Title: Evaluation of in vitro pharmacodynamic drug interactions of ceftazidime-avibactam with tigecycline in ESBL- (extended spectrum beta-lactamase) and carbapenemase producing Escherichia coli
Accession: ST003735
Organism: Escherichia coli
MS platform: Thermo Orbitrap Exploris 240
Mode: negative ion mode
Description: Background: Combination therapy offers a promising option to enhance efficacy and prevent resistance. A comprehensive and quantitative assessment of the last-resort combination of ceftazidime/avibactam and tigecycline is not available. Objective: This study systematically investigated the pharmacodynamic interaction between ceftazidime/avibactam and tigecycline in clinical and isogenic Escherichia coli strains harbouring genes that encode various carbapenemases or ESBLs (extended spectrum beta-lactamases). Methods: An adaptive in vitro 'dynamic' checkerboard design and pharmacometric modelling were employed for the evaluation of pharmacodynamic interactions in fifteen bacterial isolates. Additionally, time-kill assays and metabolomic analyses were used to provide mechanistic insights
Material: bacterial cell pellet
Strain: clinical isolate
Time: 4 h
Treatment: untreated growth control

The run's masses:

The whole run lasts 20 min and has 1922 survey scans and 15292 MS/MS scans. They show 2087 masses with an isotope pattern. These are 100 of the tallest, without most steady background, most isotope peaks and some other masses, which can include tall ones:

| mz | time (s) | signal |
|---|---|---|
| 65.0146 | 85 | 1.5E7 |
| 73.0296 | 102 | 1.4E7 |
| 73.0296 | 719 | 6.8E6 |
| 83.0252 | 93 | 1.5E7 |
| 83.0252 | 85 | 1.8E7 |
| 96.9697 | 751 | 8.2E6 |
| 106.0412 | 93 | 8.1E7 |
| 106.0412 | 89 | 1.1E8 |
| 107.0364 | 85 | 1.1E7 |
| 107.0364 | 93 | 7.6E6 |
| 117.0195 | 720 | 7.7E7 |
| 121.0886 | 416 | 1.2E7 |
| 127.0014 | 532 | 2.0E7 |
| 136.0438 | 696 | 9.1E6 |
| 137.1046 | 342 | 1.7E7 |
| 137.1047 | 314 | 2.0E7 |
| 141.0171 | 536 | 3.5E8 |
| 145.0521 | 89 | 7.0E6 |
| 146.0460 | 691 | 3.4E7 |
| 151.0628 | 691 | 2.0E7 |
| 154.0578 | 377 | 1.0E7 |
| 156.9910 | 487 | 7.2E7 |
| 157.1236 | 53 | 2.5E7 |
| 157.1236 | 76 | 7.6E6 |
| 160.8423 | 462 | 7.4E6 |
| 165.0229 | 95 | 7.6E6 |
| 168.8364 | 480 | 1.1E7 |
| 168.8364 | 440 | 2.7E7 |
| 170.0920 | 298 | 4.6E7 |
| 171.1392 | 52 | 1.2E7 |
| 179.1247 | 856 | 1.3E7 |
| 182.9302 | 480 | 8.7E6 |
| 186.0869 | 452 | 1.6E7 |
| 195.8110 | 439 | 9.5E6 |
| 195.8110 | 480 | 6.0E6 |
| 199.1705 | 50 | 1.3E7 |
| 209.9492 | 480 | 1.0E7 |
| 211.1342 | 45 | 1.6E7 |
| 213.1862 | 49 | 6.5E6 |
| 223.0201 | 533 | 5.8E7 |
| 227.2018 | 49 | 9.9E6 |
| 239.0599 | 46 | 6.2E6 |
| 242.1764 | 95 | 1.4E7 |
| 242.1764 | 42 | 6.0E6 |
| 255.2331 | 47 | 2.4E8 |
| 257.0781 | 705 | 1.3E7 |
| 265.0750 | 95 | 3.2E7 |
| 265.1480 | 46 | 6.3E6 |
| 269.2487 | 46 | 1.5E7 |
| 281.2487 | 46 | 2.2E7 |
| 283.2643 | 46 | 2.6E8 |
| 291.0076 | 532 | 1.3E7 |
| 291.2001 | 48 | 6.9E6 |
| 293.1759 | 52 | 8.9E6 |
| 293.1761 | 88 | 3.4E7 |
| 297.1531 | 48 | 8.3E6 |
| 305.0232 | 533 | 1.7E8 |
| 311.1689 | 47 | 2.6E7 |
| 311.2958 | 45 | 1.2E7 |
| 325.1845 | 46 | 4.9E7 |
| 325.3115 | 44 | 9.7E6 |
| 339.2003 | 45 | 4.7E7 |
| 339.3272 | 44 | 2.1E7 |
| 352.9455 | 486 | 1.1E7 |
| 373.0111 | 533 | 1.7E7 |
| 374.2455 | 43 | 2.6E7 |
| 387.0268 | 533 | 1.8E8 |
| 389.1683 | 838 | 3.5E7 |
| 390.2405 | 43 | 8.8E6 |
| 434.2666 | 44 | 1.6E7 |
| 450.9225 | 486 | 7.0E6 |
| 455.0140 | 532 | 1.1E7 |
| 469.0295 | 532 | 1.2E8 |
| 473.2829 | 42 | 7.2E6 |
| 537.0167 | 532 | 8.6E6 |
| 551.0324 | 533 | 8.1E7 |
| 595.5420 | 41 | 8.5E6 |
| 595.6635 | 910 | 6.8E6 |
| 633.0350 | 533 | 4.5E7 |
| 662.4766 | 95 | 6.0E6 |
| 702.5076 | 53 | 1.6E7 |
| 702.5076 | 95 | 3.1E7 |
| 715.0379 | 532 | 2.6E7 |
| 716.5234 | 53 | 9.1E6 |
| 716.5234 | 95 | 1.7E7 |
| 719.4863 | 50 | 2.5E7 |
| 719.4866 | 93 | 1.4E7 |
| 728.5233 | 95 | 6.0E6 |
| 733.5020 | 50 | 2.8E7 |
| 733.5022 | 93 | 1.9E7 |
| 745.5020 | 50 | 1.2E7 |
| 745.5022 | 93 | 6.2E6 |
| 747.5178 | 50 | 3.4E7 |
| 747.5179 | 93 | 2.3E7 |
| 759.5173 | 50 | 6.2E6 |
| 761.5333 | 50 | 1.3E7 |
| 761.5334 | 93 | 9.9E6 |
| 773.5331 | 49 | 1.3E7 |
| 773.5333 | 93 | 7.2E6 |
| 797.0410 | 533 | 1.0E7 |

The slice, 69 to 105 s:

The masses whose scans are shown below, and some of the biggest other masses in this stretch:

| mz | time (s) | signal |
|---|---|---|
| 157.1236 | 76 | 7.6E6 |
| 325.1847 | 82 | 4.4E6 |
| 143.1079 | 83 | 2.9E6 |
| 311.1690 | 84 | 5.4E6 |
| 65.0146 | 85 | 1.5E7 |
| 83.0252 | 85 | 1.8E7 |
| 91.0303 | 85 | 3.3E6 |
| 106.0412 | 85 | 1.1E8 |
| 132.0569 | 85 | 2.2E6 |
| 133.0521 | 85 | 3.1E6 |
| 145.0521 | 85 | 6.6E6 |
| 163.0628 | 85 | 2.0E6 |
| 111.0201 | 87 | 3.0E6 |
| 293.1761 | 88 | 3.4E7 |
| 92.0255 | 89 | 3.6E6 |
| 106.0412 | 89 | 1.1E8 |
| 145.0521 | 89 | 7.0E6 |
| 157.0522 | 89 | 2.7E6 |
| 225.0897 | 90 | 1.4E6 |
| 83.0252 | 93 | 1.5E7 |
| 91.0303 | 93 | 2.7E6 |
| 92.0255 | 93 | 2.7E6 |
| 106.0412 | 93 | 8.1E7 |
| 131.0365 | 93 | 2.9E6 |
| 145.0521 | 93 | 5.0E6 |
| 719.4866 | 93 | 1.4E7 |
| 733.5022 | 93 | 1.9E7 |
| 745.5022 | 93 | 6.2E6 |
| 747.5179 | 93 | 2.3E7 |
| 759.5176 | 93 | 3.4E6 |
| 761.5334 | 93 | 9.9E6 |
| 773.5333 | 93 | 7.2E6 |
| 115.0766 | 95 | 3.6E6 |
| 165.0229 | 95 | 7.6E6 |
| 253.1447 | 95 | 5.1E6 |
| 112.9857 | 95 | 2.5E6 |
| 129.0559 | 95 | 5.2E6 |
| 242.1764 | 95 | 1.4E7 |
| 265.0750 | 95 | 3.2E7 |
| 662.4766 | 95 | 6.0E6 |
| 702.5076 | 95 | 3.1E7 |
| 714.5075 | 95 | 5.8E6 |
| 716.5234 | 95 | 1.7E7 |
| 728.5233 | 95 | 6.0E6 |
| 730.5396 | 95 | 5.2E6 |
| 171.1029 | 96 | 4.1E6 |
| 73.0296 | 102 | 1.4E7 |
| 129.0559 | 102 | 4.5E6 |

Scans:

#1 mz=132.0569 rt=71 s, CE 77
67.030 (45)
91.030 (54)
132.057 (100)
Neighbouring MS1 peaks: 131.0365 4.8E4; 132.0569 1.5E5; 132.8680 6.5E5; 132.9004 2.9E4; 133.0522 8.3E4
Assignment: Likely formula C7H7N3 ([M-H]-, ion C7H6N3-). Estimated probability 0.96.
Assigned peaks: 67.030 C3H3N2- (C4H3N lost); 91.030 C5H3N2- (C2H3N lost); 132.057 C7H6N3- precursor
Candidates for C7H7N3 [M-H]-, with the chance of each: 0.05 1-(1H-pyrrol-2-yl)imidazole, c1c[nH]c(-n2ccnc2)c1; 0.05 imidazo[1,2-a]pyridin-5-amine, Nc1cccc2nccn12; 0.05 3-(cyanomethyl)pentanedinitrile, N#CCC(CC#N)CC#N; 0.05 2-(1H-pyrrol-2-yl)-1H-imidazole, c1c[nH]c(-c2ncc[nH]2)c1; 0.04 1-(1H-pyrrol-3-yl)imidazole, c1cn(-c2cc[nH]c2)cn1; 0.76 none of these

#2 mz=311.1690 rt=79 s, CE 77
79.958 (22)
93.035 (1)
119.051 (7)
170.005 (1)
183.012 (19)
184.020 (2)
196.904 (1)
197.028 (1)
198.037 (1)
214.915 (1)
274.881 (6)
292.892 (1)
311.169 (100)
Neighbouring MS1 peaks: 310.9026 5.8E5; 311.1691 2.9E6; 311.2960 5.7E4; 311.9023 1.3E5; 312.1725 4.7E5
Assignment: Likely formula C17H28O3S ([M-H]-, ion C17H27O3S-). Estimated probability 1.00. Class: Benzene and substituted derivatives.
Assigned peaks: 93.035 C6H5O-; 119.051 C8H7O-; 183.012 C8H7O3S-; 184.020 C8H8O3S-•; 311.169 C17H27O3S- precursor
Candidates for C17H28O3S [M-H]-, with the chance of each: 0.14 4-undecan-3-ylbenzenesulfonic acid, CCCCCCCCC(CC)c1ccc(S(=O)(=O)O)cc1; 0.08 4-undecan-2-ylbenzenesulfonic acid, CCCCCCCCCC(C)c1ccc(S(=O)(=O)O)cc1; 0.78 none of these

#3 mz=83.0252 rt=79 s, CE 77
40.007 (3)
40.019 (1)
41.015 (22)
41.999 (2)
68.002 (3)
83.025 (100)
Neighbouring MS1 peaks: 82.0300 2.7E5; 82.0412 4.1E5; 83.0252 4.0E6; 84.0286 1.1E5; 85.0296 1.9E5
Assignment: Likely formula C3H4N2O ([M-H]-, ion C3H3N2O-). Estimated probability 0.99.
Assigned peaks: 41.999 CNO- (C2H3N lost); 68.002 C2N2O-•; 83.025 C3H3N2O- precursor
Candidates for C3H4N2O [M-H]-, with the chance of each: 0.43 N-cyanoacetamide, CC(=O)NC#N; 0.57 none of these

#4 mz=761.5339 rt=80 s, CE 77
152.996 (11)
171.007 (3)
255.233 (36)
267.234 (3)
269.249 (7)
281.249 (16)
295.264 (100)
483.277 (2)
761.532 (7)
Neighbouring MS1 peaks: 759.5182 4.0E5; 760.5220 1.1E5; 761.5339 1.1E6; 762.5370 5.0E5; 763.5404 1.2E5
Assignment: phosphatidylglycerol (or its isomer BMP); PG 16:0_19:1; C41H79O10P; [M-H]-.
Assigned peaks: 152.996 C3H6O5P-; 255.233 C16H31O2-; 269.249 C17H33O2-; 281.249 C18H33O2-; 295.264 C19H35O2-; 761.532 C41H78O10P- precursor

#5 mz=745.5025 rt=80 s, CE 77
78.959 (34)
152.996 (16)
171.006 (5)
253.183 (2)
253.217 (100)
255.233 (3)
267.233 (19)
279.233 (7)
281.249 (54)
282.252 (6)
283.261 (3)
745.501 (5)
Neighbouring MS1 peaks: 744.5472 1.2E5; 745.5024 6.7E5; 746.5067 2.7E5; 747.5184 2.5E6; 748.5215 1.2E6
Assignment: Level 3: PG 34:2 | C40H75O10P | [M-H]-.
Assigned peaks: 78.959 O3P-; 152.996 C3H6O5P-; 171.006 C3H8O6P-; 253.217 C16H29O2-; 267.233 C17H31O2-; 279.233 C18H31O2-; 281.249 C18H33O2-; 745.501 C40H74O10P- precursor

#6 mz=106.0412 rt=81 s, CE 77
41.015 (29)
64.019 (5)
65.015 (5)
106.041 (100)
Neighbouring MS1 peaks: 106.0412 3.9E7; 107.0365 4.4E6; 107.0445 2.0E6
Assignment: Likely formula C5H5N3 ([M-H]-, ion C5H4N3-). Estimated probability 0.90.
Assigned peaks: 64.019 C4H2N- (CH2N2 lost); 65.015 C3HN2- (C2H3N lost); 106.041 C5H4N3- precursor
Candidates for C5H5N3 [M-H]-, with the chance of each: 0.11 5-ethynyl-1H-imidazol-2-amine, C#Cc1cnc(N)[nH]1; 0.04 CC(CC#N)=NC#N (in silico); 0.85 none of these

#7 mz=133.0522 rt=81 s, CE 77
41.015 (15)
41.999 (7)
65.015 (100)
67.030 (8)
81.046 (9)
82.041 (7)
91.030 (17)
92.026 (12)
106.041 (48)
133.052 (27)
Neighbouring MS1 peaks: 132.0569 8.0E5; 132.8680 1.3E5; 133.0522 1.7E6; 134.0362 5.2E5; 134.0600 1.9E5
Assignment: Likely formula C6H6N4 ([M-H]-, ion C6H5N4-). Estimated probability 0.98.
Assigned peaks: 65.015 C3HN2- (C3H4N2 lost); 67.030 C3H3N2- (C3H2N2 lost); 91.030 C5H3N2- (CH2N2 lost); 92.026 C4H2N3- (C2H3N lost); 106.041 C5H4N3- (HCN lost); 133.052 C6H5N4- precursor

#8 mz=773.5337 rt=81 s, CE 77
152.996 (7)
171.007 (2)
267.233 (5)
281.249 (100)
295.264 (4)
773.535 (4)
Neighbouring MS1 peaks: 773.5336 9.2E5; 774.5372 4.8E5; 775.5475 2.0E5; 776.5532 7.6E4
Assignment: The fragments point to phosphatidylglycerol (or its isomer BMP): PG 18:1_18:1, C42H79O10P, [M-H]-. Chain lengths come from the fragments; sn-positions and double-bond positions are open.
Assigned peaks: 152.996 C3H6O5P-; 267.233 C17H31O2-; 281.249 C18H33O2-; 773.535 C42H78O10P- precursor

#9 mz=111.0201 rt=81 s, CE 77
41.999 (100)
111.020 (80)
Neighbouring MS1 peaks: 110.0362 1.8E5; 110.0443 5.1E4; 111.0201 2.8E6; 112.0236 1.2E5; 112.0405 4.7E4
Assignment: Composition C4H3N2O2-; not identified further. Estimated probability 0.99.
Assigned peaks: 41.999 CNO- (C3H3NO lost); 111.020 C4H3N2O2- precursor

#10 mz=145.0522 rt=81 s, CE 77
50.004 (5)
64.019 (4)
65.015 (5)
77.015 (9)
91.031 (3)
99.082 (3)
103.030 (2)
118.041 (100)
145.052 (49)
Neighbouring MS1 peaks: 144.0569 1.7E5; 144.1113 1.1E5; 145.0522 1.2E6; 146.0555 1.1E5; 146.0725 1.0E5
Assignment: Likely formula C7H6N4 ([M-H]-, ion C7H5N4-). Estimated probability 0.99.
Assigned peaks: 50.004 C3N- (C4H5N3 lost); 64.019 C4H2N- (C3H3N3 lost); 65.015 C3HN2- (C4H4N2 lost); 77.015 C4HN2- (C3H4N2 lost); 118.041 C6H4N3- (HCN lost); 145.052 C7H5N4- precursor

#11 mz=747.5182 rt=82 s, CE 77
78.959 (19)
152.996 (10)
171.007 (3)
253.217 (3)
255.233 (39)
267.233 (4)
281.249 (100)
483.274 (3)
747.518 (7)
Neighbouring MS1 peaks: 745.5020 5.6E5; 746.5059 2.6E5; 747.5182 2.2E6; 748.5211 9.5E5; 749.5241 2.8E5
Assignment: Level 3: PG 16:0_18:1 | C40H77O10P | [M-H]-. Double-bond positions are not determined.
Assigned peaks: 78.959 O3P-; 152.996 C3H6O5P-; 255.233 C16H31O2-; 267.233 C17H31O2-; 281.249 C18H33O2-; 747.518 C40H76O10P- precursor

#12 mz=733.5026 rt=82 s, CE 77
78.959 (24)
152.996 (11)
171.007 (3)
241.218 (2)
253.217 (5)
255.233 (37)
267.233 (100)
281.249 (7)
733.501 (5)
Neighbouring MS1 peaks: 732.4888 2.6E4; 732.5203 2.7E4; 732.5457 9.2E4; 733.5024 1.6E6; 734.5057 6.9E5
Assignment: PG 16:0_17:1, C39H75O10P, [M-H]-; phosphatidylglycerol (or its isomer BMP) by its class-specific fragments.
Assigned peaks: 78.959 O3P-; 152.996 C3H6O5P-; 253.217 C16H29O2-; 255.233 C16H31O2-; 267.233 C17H31O2-; 281.249 C18H33O2-; 733.501 C39H74O10P- precursor

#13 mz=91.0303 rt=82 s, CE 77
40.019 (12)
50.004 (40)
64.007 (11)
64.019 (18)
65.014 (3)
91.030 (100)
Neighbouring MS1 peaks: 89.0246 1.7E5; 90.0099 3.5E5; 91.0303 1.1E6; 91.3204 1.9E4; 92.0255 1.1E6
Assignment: Composition C5H3N2-; not identified further. Estimated probability 1.00.
Assigned peaks: 50.004 C3N- (C2H3N lost); 64.007 C3N2-•; 64.019 C4H2N- (HCN lost); 65.014 C3HN2- (C2H2 lost); 91.030 C5H3N2- precursor

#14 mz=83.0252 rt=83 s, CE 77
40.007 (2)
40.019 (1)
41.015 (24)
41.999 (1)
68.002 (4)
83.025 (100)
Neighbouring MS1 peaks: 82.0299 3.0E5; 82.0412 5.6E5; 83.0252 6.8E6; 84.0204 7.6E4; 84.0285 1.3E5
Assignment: Likely formula C3H4N2O ([M-H]-, ion C3H3N2O-). Estimated probability 0.99.
Assigned peaks: 41.999 CNO- (C2H3N lost); 68.002 C2N2O-•; 83.025 C3H3N2O- precursor
Candidates for C3H4N2O [M-H]-, with the chance of each: 0.43 N-cyanoacetamide, CC(=O)NC#N; 0.57 none of these

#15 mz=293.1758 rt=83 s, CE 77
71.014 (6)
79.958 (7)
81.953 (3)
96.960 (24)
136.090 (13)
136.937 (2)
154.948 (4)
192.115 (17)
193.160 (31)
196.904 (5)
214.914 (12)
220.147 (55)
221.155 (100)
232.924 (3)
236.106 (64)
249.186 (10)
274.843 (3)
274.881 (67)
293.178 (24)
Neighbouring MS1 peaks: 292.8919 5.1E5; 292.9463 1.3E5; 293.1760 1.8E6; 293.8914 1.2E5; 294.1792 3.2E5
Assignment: Likely formula C17H26O4 ([M-H]-, ion C17H25O4-). Estimated probability 0.97.
Assigned peaks: 71.014 C3H3O2-; 136.090 C9H12O-•; 192.115 C12H16O2-•; 193.160 C13H21O-; 220.147 C14H20O2-•; 221.155 C14H21O2- (C3H4O2 lost); 236.106 C13H16O4-•; 249.186 C16H25O2- (CO2 lost); 293.178 C17H25O4- precursor
Candidates for C17H26O4 [M-H]-, with the chance of each: 0.45 CC(C)(C)C1=CC(O)(CCC(=O)O)C=C(C(C)(C)C)C1=O; 0.04 2-(3,5-ditert-butyl-4-hydroxyphenoxy)propanoic acid, CC(Oc1cc(C(C)(C)C)c(O)c(C(C)(C)C)c1)C(=O)O; 0.03 CCOC(=O)C1=CC(O)(C(C)(C)C)C(=O)C(C(C)(C)C)=C1; 0.48 none of these

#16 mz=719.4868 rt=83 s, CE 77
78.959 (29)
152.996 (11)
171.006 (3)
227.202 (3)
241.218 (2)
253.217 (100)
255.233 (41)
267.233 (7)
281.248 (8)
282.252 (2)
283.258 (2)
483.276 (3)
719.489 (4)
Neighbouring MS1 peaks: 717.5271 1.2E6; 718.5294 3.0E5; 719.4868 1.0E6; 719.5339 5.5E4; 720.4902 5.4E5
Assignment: Lipid: PG 16:0_16:1 (C38H73O10P, [M-H]-). Chain lengths come from the fragments; sn-positions and double-bond positions are open.
Assigned peaks: 78.959 O3P-; 152.996 C3H6O5P-; 253.217 C16H29O2-; 255.233 C16H31O2-; 267.233 C17H31O2-; 281.248 C18H33O2-; 719.489 C38H72O10P- precursor

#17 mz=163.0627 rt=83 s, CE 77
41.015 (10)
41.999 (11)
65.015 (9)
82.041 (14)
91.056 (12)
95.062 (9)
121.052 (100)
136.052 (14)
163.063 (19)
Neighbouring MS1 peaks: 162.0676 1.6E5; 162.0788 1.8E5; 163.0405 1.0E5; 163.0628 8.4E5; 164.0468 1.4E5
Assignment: Likely formula C7H8N4O ([M-H]-, ion C7H7N4O-). Estimated probability 0.97.
Assigned peaks: 41.999 CNO-; 65.015 C3HN2- (C4H6N2O lost); 82.041 C3H4N3- (C4H3NO lost); 95.062 C5H7N2- (C2N2O lost); 121.052 C5H5N4- (C2H2O lost); 136.052 C6H6N3O- (HCN lost); 163.063 C7H7N4O- precursor
Candidates for C7H8N4O [M-H]-, with the chance of each: 0.14 2,5-dimethyl-1H-[1,2,4]triazolo[1,5-a]pyrimidin-7-one, Cc1cc(=O)n2[nH]c(C)nc2n1; 0.03 2-amino-5-methyl-6H-pyrazolo[1,5-a]pyrimidin-7-one, CC1=Nc2cc(N)nn2C(=O)C1; 0.83 none of these

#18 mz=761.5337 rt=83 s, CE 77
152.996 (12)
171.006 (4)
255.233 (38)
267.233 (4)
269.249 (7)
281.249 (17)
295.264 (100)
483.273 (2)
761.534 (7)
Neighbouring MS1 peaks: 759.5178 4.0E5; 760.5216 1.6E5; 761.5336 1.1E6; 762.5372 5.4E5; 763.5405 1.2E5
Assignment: The fragments point to phosphatidylglycerol (or its isomer BMP): PG 16:0_19:1, C41H79O10P, [M-H]-.
Assigned peaks: 152.996 C3H6O5P-; 255.233 C16H31O2-; 269.249 C17H33O2-; 281.249 C18H33O2-; 295.264 C19H35O2-; 761.534 C41H78O10P- precursor

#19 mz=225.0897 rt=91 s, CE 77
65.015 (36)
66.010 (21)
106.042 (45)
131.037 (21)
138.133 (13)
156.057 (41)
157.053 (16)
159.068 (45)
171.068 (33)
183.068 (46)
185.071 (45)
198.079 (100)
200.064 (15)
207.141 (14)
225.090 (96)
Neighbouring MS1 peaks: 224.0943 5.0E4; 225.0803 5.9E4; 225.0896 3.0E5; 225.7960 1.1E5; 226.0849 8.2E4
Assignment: Tentative composition C11H9N6-. Estimated probability 0.69.
Assigned peaks: 65.015 C3HN2-; 106.042 C5H4N3-; 156.057 C9H6N3- (C2H3N3 lost); 157.053 C8H5N4- (C3H4N2 lost); 159.068 C8H7N4- (C3H2N2 lost); 171.068 C9H7N4- (C2H2N2 lost); 183.068 C10H7N4- (CH2N2 lost); 185.071 C9H7N5-•; 198.079 C10H8N5- (HCN lost); 225.090 C11H9N6- precursor

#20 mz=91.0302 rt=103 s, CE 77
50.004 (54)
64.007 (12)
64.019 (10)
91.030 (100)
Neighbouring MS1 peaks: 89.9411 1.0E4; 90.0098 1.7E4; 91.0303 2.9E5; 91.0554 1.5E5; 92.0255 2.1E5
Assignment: Likely formula C5H4N2 ([M-H]-, ion C5H3N2-). Estimated probability 0.97.
Assigned peaks: 50.004 C3N- (C2H3N lost); 64.007 C3N2-•; 64.019 C4H2N- (HCN lost); 91.030 C5H3N2- precursor
Candidates for C5H4N2 [M-H]-, with the chance of each: 0.08 Pyrrole-2-carbonitrile, N#Cc1ccc[nH]1; 0.06 1H-pyrrole-3-carbonitrile, N#Cc1cc[nH]c1; 0.86 none of these

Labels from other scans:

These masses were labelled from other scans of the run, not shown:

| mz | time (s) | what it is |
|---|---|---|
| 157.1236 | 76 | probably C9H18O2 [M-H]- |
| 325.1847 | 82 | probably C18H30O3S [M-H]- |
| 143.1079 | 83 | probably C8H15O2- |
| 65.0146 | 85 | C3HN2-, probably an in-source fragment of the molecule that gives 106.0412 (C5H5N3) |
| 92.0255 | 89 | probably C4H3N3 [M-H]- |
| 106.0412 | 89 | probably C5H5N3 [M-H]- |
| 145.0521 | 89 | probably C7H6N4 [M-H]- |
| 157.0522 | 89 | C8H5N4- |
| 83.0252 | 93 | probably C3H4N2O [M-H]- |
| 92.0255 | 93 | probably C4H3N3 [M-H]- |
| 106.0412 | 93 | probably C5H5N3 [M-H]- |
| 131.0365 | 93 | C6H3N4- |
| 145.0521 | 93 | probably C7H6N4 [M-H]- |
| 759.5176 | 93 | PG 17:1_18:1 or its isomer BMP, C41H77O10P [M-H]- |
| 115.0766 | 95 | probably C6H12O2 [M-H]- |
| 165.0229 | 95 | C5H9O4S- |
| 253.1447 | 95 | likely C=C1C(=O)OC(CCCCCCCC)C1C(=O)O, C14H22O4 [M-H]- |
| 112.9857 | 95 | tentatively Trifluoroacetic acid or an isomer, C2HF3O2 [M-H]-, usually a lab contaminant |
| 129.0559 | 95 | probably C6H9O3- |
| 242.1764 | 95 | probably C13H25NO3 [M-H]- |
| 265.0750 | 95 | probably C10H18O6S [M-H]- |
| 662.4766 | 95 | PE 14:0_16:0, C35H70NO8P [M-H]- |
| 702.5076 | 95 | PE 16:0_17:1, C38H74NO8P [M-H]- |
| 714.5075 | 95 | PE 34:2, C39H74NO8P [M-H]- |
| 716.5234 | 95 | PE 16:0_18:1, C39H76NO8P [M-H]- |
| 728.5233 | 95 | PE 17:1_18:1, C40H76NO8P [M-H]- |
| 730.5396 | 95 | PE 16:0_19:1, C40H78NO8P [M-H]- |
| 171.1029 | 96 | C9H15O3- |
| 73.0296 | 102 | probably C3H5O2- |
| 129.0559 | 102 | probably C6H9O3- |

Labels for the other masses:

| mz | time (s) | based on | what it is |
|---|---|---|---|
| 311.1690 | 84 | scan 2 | probably C17H28O3S [M-H]- |
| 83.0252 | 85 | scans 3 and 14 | probably C3H4N2O [M-H]- |
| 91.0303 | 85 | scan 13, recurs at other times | C5H3N2- (perhaps background, or a peak's tail) |
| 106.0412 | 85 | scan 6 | probably C5H5N3 [M-H]- |
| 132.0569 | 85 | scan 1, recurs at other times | probably C7H7N3 [M-H]- (perhaps background, or a peak's tail) |
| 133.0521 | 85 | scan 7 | probably C6H6N4 [M-H]- |
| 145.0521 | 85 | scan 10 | probably C7H6N4 [M-H]- |
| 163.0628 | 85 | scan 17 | probably C7H8N4O [M-H]- |
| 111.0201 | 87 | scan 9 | C4H3N2O2- |
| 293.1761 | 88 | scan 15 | probably C17H26O4 [M-H]- |
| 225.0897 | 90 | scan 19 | tentatively C11H9N6- |
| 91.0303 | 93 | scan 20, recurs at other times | probably C5H4N2 [M-H]- (perhaps background, or a peak's tail) |
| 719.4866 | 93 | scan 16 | PG 16:0_16:1 or its isomer BMP, C38H73O10P [M-H]- |
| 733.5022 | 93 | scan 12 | PG 16:0_17:1 or its isomer BMP, C39H75O10P [M-H]- |
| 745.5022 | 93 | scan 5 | PG 34:2 or its isomer BMP, C40H75O10P [M-H]- |
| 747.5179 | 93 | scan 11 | PG 16:0_18:1 or its isomer BMP, C40H77O10P [M-H]- |
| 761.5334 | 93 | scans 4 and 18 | PG 16:0_19:1 or its isomer BMP, C41H79O10P [M-H]- |
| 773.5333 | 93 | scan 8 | PG 18:1_18:1 or its isomer BMP, C42H79O10P [M-H]- |

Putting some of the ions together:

- At 85 s, 2 masses probably come from one molecule, C5H5N3: 106.0412 [M-H]- and 65.0146 fragment.